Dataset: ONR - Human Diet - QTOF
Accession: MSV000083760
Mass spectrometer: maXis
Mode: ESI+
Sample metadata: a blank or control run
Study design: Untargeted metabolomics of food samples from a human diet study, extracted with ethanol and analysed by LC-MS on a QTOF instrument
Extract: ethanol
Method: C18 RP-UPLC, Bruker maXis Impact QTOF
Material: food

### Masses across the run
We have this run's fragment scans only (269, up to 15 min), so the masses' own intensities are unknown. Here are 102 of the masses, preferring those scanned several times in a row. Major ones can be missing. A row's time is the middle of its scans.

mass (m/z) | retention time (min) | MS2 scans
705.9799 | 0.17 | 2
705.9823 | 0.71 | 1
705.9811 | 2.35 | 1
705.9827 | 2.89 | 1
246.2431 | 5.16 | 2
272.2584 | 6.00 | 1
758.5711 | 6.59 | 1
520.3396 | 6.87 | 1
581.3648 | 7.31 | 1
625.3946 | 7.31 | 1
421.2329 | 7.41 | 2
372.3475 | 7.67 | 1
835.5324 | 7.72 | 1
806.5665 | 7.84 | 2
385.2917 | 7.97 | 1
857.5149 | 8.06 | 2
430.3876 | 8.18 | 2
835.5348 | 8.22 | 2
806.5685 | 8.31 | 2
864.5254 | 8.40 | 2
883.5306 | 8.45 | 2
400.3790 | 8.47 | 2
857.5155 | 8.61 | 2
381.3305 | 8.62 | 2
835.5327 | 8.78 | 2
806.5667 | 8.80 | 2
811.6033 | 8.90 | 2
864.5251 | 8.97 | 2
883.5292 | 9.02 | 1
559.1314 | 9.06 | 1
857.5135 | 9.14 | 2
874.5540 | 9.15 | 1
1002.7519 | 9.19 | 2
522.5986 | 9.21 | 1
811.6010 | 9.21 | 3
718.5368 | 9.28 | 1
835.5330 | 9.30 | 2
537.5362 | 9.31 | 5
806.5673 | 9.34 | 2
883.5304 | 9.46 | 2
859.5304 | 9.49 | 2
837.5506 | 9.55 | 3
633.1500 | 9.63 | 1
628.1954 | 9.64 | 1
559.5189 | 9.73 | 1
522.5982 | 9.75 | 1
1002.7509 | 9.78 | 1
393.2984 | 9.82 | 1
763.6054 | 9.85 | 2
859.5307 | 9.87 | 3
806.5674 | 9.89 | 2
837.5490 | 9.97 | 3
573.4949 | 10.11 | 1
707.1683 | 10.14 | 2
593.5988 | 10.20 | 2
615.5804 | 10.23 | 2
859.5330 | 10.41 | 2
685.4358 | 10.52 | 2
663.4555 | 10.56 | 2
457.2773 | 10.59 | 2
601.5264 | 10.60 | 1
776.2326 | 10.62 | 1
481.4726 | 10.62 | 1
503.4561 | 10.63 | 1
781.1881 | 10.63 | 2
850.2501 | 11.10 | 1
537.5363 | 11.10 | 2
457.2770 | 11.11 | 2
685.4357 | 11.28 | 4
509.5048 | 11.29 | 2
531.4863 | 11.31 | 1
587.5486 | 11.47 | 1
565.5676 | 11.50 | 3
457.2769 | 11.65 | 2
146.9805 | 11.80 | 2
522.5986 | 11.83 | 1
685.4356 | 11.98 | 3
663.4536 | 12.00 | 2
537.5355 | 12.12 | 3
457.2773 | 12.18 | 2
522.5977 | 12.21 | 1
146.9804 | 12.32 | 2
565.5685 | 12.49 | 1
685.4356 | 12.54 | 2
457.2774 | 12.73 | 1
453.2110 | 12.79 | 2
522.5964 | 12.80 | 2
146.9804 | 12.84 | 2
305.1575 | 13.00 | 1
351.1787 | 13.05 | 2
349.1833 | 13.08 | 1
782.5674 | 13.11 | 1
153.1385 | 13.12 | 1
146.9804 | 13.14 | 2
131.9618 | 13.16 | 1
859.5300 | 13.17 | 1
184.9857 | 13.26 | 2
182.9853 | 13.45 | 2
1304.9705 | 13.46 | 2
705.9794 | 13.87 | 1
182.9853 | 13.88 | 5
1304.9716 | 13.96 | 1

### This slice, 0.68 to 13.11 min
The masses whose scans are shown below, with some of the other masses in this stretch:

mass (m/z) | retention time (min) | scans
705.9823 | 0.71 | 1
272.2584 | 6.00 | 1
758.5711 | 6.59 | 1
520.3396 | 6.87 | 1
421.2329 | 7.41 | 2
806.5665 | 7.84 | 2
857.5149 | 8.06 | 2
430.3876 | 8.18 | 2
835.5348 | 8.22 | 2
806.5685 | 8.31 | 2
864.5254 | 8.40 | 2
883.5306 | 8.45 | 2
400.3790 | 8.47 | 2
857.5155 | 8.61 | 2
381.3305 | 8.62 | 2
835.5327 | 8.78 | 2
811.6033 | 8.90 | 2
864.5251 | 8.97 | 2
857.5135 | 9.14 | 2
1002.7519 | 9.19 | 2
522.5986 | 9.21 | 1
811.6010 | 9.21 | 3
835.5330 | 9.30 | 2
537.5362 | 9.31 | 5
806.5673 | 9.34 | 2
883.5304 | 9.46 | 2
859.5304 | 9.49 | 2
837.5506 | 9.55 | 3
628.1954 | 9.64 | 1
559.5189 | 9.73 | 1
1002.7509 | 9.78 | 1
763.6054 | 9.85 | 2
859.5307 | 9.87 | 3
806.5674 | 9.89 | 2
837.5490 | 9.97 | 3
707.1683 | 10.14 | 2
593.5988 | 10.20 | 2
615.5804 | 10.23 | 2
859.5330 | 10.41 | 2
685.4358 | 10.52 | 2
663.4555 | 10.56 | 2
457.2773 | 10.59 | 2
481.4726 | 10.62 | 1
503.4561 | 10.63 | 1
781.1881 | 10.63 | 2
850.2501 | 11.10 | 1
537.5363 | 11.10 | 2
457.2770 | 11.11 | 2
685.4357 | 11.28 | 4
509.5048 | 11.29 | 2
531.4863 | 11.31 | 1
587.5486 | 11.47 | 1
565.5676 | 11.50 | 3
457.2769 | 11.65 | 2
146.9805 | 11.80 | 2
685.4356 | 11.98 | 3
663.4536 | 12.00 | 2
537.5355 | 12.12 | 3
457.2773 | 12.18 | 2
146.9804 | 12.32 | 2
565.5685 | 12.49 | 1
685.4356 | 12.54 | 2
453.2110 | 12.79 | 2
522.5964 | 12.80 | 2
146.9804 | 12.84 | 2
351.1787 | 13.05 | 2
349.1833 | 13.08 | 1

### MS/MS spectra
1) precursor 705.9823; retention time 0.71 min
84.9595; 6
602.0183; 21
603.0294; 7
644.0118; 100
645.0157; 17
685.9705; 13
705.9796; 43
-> C19H22FKNO20S2+ fits the precursor's mass; [M+K]+ of C19H22FNO20S2. Structure not assigned.
Assigned peaks:
602.0183 = C17H20FKO20+•
603.0294 = C19H20FO19S+
644.0118 = C19H22FKO19S+•
685.9705 = C19H21KNO20S2+
705.9796 = precursor

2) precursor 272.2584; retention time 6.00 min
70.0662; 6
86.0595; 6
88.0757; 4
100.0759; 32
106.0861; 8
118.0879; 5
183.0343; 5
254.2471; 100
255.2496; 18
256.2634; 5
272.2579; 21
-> C16H34NO2+; most likely C16H33NO2 as [M+H]+. No structure assigned. Confidence 0.80.
Structure candidates for C16H33NO2 [M+H]+, most likely first:
CCCCCCCCCCCCN1CCOC(O)C1 (in silico) 11%
other 89%
Assigned peaks:
86.0595 = C4H8NO+
88.0757 = C4H10NO+
100.0759 = C5H10NO+
106.0861 = C4H12NO2+
254.2471 = C16H32NO+
272.2579 = precursor

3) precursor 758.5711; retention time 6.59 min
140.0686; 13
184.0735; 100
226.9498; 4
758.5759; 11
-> C42H81NO8P+; most likely C42H80NO8P as [M+H]+. No structure assigned. Confidence 0.95. Likely class: Glycerophospholipids.
Assigned peaks:
184.0735 = C5H15NO4P+
758.5759 = precursor

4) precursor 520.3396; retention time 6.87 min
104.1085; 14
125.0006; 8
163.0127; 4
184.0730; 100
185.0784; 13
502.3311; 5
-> Lipid: LPC 18:2 (C26H50NO7P, [M+H]+).
Assigned peaks:
125.0006 = C2H6O4P+
184.0730 = C5H15NO4P+
502.3311 = C26H49NO6P+

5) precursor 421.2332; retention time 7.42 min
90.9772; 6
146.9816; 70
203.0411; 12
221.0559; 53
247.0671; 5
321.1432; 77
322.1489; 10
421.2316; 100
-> C18H39NaO7P+; most likely C18H39O7P as [M+Na]+. No structure assigned. Confidence 1.00. Likely class: Organic phosphoric acids and derivatives.
Structure candidates for C18H39O7P [M+Na]+, most likely first:
Tri(butoxyethyl)phosphate, CCCCOCCOP(=O)(OCCOCCCC)OCCOCCCC 17%
other 83%
Assigned peaks:
146.9816 = C2H5NaO4P+
221.0559 = C6H15NaO5P+
321.1432 = C12H27NaO6P+
421.2316 = precursor

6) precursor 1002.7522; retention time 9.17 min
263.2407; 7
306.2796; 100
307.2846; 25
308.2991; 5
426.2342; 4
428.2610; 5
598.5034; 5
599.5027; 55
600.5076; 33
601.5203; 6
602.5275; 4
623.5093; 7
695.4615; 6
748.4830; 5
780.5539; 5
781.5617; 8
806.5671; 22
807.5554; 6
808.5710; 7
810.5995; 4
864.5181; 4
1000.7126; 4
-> C59H105NO9P+; most likely C59H104NO9P as [M+H]+. No structure assigned. Confidence 0.90. Likely class: Glycerophospholipids.
Assigned peaks:
306.2796 = C20H36NO+
598.5034 = C35H68NO6+
599.5027 = C39H67O4+
601.5203 = C39H69O4+
780.5539 = C44H79NO8P+
806.5671 = C46H81NO8P+
807.5554 = C46H80O9P+
810.5995 = C46H85NO8P+

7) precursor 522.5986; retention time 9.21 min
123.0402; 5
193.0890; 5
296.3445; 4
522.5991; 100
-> Ion formula probably C36H76N+.

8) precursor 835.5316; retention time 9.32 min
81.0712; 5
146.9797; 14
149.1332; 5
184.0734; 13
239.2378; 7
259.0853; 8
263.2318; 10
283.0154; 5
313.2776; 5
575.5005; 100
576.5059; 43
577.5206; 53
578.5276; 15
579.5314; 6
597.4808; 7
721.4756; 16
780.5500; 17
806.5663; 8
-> Composition C43H80O13P+; not identified further.

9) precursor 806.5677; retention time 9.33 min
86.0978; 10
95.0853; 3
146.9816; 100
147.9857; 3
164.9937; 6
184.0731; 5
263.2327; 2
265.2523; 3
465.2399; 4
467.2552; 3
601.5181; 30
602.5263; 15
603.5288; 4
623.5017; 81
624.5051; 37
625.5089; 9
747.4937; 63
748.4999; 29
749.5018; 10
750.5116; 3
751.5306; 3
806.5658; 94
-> Ion formula probably C44H82NNaO8P+. Confidence 0.74. Likely class: Glycerophospholipids.
Assigned peaks:
146.9816 = C2H5NaO4P+
465.2399 = C23H39NaO6P+
747.4937 = C41H73NaO8P+
806.5658 = precursor

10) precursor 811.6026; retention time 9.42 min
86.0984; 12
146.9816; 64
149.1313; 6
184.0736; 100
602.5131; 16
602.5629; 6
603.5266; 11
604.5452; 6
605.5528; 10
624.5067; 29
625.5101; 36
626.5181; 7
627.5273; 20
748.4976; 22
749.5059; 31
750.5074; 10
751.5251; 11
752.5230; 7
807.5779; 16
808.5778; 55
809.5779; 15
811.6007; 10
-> Ion formula probably C46H85NO8P+. What was isolated is the M+1 isotope of that ion.

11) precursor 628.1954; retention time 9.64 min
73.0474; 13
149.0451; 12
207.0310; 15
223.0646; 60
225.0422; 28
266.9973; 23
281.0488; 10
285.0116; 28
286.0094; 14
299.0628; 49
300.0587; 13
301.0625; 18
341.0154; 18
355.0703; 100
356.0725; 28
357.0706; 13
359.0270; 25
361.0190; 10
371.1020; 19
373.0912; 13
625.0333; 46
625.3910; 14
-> Reads as siloxane background ion. Confidence 0.95.

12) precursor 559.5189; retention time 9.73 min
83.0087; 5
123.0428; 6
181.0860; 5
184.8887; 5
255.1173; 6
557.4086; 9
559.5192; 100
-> Composition C34H68N2NaO2+; not identified further. This ion alone may not settle the call.

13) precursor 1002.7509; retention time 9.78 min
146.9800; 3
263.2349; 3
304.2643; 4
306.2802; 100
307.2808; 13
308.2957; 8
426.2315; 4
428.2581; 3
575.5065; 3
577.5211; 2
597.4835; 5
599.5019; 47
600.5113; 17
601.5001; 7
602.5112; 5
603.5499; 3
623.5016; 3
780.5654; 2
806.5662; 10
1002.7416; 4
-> C59H105NO9P+; most likely C59H104NO9P as [M+H]+. No structure assigned. Confidence 0.91. Likely class: Glycerophospholipids.
Assigned peaks:
304.2643 = C20H34NO+
306.2802 = C20H36NO+
308.2957 = C20H38NO+
597.4835 = C32H70O7P+
599.5019 = C39H67O4+
600.5113 = C35H71NO4P+
601.5001 = C42H65O2+
1002.7416 = precursor

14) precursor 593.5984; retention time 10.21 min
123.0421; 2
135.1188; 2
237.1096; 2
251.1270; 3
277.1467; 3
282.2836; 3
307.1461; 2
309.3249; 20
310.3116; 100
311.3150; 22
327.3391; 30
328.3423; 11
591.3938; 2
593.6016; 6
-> Ion formula probably C38H77N2O2+. The call may need more than this one scan. Confidence 0.76.
Structure candidates for C38H76N2O2 [M+H]+, most likely first:
CCCCCCCCCCCCCCCCCC(=O)NCCNC(=O)CCCCCCCCCCCCCCCCC 47%
other 53%
Assigned peaks:
310.3116 = C20H40NO+
593.6016 = precursor

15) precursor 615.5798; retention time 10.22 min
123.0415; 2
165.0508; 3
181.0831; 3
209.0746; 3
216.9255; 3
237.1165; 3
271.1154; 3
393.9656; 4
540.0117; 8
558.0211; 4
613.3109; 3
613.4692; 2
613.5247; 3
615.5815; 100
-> Composition C38H76N2NaO2+; not identified further. This ion alone may not settle the call.

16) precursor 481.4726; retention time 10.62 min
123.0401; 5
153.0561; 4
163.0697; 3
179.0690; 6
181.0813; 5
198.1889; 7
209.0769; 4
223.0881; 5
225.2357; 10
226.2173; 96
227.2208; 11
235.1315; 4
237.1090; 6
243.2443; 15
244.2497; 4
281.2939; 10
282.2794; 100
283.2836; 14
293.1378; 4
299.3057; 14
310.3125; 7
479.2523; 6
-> Ranked ion formulas (unconfirmed): C30H61N2O2+ 0.18. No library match.

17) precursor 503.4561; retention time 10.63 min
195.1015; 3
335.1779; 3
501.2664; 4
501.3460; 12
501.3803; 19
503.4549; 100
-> Composition C30H60N2NaO2+; not identified further. This ion alone may not settle the call.

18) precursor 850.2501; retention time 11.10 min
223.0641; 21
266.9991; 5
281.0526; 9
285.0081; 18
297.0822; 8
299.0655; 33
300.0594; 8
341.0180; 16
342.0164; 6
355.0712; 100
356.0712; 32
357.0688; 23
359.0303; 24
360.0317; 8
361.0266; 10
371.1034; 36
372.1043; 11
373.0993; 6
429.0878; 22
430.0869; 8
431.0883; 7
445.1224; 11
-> Reads as siloxane background ion. Confidence 0.95.

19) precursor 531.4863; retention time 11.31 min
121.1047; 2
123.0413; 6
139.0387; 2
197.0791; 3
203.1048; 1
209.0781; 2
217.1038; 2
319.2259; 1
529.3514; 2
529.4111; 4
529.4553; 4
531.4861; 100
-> Composition C32H64N2NaO2+; not identified further. This ion alone may not settle the call.

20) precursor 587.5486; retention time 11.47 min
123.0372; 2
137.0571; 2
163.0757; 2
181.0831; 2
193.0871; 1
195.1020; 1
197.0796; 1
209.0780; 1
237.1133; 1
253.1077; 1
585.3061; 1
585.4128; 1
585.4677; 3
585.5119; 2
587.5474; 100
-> Composition C36H72N2NaO2+; not identified further. This ion alone may not settle the call.

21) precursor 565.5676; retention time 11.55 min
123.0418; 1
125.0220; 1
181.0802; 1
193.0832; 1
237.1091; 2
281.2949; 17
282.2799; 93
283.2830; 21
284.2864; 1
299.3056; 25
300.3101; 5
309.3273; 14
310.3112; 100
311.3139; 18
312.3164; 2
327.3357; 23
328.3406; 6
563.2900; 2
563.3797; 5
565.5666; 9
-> Tentatively N-[2-(hexadecanoylamino)ethyl]octadecanamide, CCCCCCCCCCCCCCCCCC(=O)NCCNC(=O)CCCCCCCCCCCCCCC or a related isomer (C36H72N2O2, [M+H]+). Confidence 0.52. Likely class: Fatty Acyls.
Structure candidates for C36H72N2O2 [M+H]+, most likely first:
N-[2-(hexadecanoylamino)ethyl]octadecanamide, CCCCCCCCCCCCCCCCCC(=O)NCCNC(=O)CCCCCCCCCCCCCCC 49%
other 51%
Assigned peaks:
281.2949 = C18H37N2+
282.2799 = C18H36NO+
299.3056 = C18H39N2O+
309.3273 = C20H41N2+
310.3112 = C20H40NO+
565.5666 = precursor

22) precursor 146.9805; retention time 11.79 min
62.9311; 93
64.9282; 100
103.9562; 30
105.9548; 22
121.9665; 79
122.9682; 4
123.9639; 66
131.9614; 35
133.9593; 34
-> Reads as inorganic or metal-containing ion. Confidence 0.80.

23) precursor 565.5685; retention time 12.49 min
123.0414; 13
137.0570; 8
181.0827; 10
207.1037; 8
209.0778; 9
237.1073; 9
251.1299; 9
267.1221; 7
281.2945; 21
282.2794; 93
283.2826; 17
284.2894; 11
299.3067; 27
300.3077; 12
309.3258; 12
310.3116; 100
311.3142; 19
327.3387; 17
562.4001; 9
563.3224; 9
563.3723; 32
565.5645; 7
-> Tentatively N-[2-(hexadecanoylamino)ethyl]octadecanamide, CCCCCCCCCCCCCCCCCC(=O)NCCNC(=O)CCCCCCCCCCCCCCC or a related isomer (C36H72N2O2, [M+H]+). This scan alone may not settle the call. Confidence 0.69.
Assigned peaks:
281.2945 = C18H37N2+
282.2794 = C18H36NO+
299.3067 = C18H39N2O+
309.3258 = C20H41N2+
310.3116 = C20H40NO+
565.5645 = precursor

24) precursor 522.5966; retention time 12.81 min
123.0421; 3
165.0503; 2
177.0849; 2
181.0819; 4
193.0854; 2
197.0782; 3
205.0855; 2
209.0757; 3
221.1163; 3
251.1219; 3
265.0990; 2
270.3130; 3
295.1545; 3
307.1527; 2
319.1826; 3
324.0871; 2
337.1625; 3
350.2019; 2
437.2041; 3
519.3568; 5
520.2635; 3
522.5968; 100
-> Ion formula probably C36H76N+. This scan alone may not settle the call.

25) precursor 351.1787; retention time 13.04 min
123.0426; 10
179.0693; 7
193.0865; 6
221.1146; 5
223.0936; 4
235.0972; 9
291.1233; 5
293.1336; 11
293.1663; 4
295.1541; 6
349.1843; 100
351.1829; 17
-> Ion formula probably C17H28NaO6+. The call may need more than this one scan. Much of the strong signal is not assigned to this ion.

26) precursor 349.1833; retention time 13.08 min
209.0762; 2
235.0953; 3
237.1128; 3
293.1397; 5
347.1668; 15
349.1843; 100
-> Ion formula probably C14H30NaO8+.

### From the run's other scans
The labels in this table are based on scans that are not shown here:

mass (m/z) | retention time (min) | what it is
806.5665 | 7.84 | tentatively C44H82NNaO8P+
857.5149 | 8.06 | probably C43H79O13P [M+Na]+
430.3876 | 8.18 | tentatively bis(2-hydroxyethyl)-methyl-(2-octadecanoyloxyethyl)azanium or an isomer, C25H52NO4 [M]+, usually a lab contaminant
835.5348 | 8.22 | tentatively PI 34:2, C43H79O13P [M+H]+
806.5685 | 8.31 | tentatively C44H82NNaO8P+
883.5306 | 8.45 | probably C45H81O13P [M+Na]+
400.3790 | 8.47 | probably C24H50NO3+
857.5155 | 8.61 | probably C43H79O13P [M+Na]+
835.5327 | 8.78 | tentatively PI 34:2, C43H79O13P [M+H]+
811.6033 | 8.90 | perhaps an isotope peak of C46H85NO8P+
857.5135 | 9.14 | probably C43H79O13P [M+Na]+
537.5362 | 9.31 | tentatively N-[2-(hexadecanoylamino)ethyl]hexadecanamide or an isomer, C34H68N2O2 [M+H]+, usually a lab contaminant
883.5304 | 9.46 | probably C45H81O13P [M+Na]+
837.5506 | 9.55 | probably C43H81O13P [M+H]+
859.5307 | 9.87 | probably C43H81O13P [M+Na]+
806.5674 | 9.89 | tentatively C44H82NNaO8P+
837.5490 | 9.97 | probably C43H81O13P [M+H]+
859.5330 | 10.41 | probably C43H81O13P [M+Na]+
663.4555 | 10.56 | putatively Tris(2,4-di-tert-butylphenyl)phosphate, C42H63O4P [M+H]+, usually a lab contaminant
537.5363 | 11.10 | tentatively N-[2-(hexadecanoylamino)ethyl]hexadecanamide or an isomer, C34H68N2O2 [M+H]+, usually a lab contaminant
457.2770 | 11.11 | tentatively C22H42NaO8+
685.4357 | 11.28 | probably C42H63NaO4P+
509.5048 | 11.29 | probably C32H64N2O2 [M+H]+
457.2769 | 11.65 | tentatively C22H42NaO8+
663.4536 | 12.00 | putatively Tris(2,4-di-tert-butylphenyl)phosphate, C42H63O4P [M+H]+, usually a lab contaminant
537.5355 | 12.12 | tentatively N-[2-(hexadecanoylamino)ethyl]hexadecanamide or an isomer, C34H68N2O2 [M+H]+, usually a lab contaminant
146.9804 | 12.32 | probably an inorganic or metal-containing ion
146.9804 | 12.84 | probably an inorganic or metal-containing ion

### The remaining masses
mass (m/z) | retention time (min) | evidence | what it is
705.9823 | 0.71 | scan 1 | probably C19H22FNO20S2 [M+K]+
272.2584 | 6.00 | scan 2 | probably C16H33NO2 [M+H]+
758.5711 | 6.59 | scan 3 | probably C42H80NO8P [M+H]+
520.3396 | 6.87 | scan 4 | LPC 18:2, C26H50NO7P [M+H]+
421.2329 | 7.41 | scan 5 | probably C18H39O7P [M+Na]+
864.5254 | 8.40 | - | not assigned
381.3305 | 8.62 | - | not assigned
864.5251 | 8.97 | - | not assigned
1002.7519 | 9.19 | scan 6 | probably C59H104NO9P [M+H]+
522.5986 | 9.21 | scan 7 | tentatively C36H76N+
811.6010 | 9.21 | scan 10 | perhaps an isotope peak of C46H85NO8P+
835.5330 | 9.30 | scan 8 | probably C43H80O13P+
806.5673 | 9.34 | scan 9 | tentatively C44H82NNaO8P+
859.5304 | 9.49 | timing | probably [M+Na]+ of the molecule that gives 837.5506 (C43H81O13P)
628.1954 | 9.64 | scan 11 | probably a siloxane background ion
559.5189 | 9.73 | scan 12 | probably C34H68N2NaO2+
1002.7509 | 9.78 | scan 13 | probably C59H104NO9P [M+H]+
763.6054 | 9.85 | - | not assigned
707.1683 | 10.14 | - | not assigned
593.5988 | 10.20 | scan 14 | tentatively C38H77N2O2+
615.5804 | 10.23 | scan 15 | probably C38H76N2NaO2+
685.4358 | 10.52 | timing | probably [M+Na]+ of the molecule that gives 663.4555 (putatively Tris(2,4-di-tert-butylphenyl)phosphate), usually a lab contaminant
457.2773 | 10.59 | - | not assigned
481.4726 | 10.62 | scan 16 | not assigned
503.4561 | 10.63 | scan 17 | probably C30H60N2NaO2+
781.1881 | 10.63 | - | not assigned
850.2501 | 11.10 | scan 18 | probably a siloxane background ion
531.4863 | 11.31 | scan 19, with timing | probably [M+Na]+ of the molecule that gives 509.5048 (C32H64N2O2)
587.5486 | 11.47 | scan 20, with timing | probably [M+Na]+ of the molecule that gives 565.5676 (tentatively N-[2-(hexadecanoylamino)ethyl]octadecanamide or an isomer), usually a lab contaminant
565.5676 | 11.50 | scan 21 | tentatively N-[2-(hexadecanoylamino)ethyl]octadecanamide or an isomer, C36H72N2O2 [M+H]+, usually a lab contaminant
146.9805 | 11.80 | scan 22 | probably an inorganic or metal-containing ion
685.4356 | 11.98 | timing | probably [M+Na]+ of the molecule that gives 663.4536 (putatively Tris(2,4-di-tert-butylphenyl)phosphate), usually a lab contaminant
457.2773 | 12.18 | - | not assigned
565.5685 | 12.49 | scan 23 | tentatively N-[2-(hexadecanoylamino)ethyl]octadecanamide or an isomer, C36H72N2O2 [M+H]+, usually a lab contaminant
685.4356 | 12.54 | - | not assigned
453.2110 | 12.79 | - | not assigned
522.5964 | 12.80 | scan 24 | tentatively C36H76N+
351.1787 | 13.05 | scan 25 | tentatively C17H28NaO6+ (the spectrum may be mixed)
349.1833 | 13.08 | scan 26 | tentatively C14H30NaO8+

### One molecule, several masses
- At 9.55 min, 2 masses probably come from one molecule, C43H81O13P: 837.5506 [M+H]+ and 859.5304 [M+Na]+.
- At 10.56 min, 2 masses probably come from one molecule, putatively Tris(2,4-di-tert-butylphenyl)phosphate (C42H63O4P), usually a lab contaminant: 663.4555 [M+H]+ and 685.4358 [M+Na]+.
- At 11.29 min, 2 masses probably come from one molecule, C32H64N2O2: 509.5048 [M+H]+ and 531.4863 [M+Na]+.
- At 11.50 min, 2 masses probably come from one molecule, tentatively N-[2-(hexadecanoylamino)ethyl]octadecanamide or an isomer (C36H72N2O2), usually a lab contaminant: 565.5676 [M+H]+ and 587.5486 [M+Na]+.
- At 12.00 min, 2 masses probably come from one molecule, putatively Tris(2,4-di-tert-butylphenyl)phosphate (C42H63O4P), usually a lab contaminant: 663.4536 [M+H]+ and 685.4356 [M+Na]+.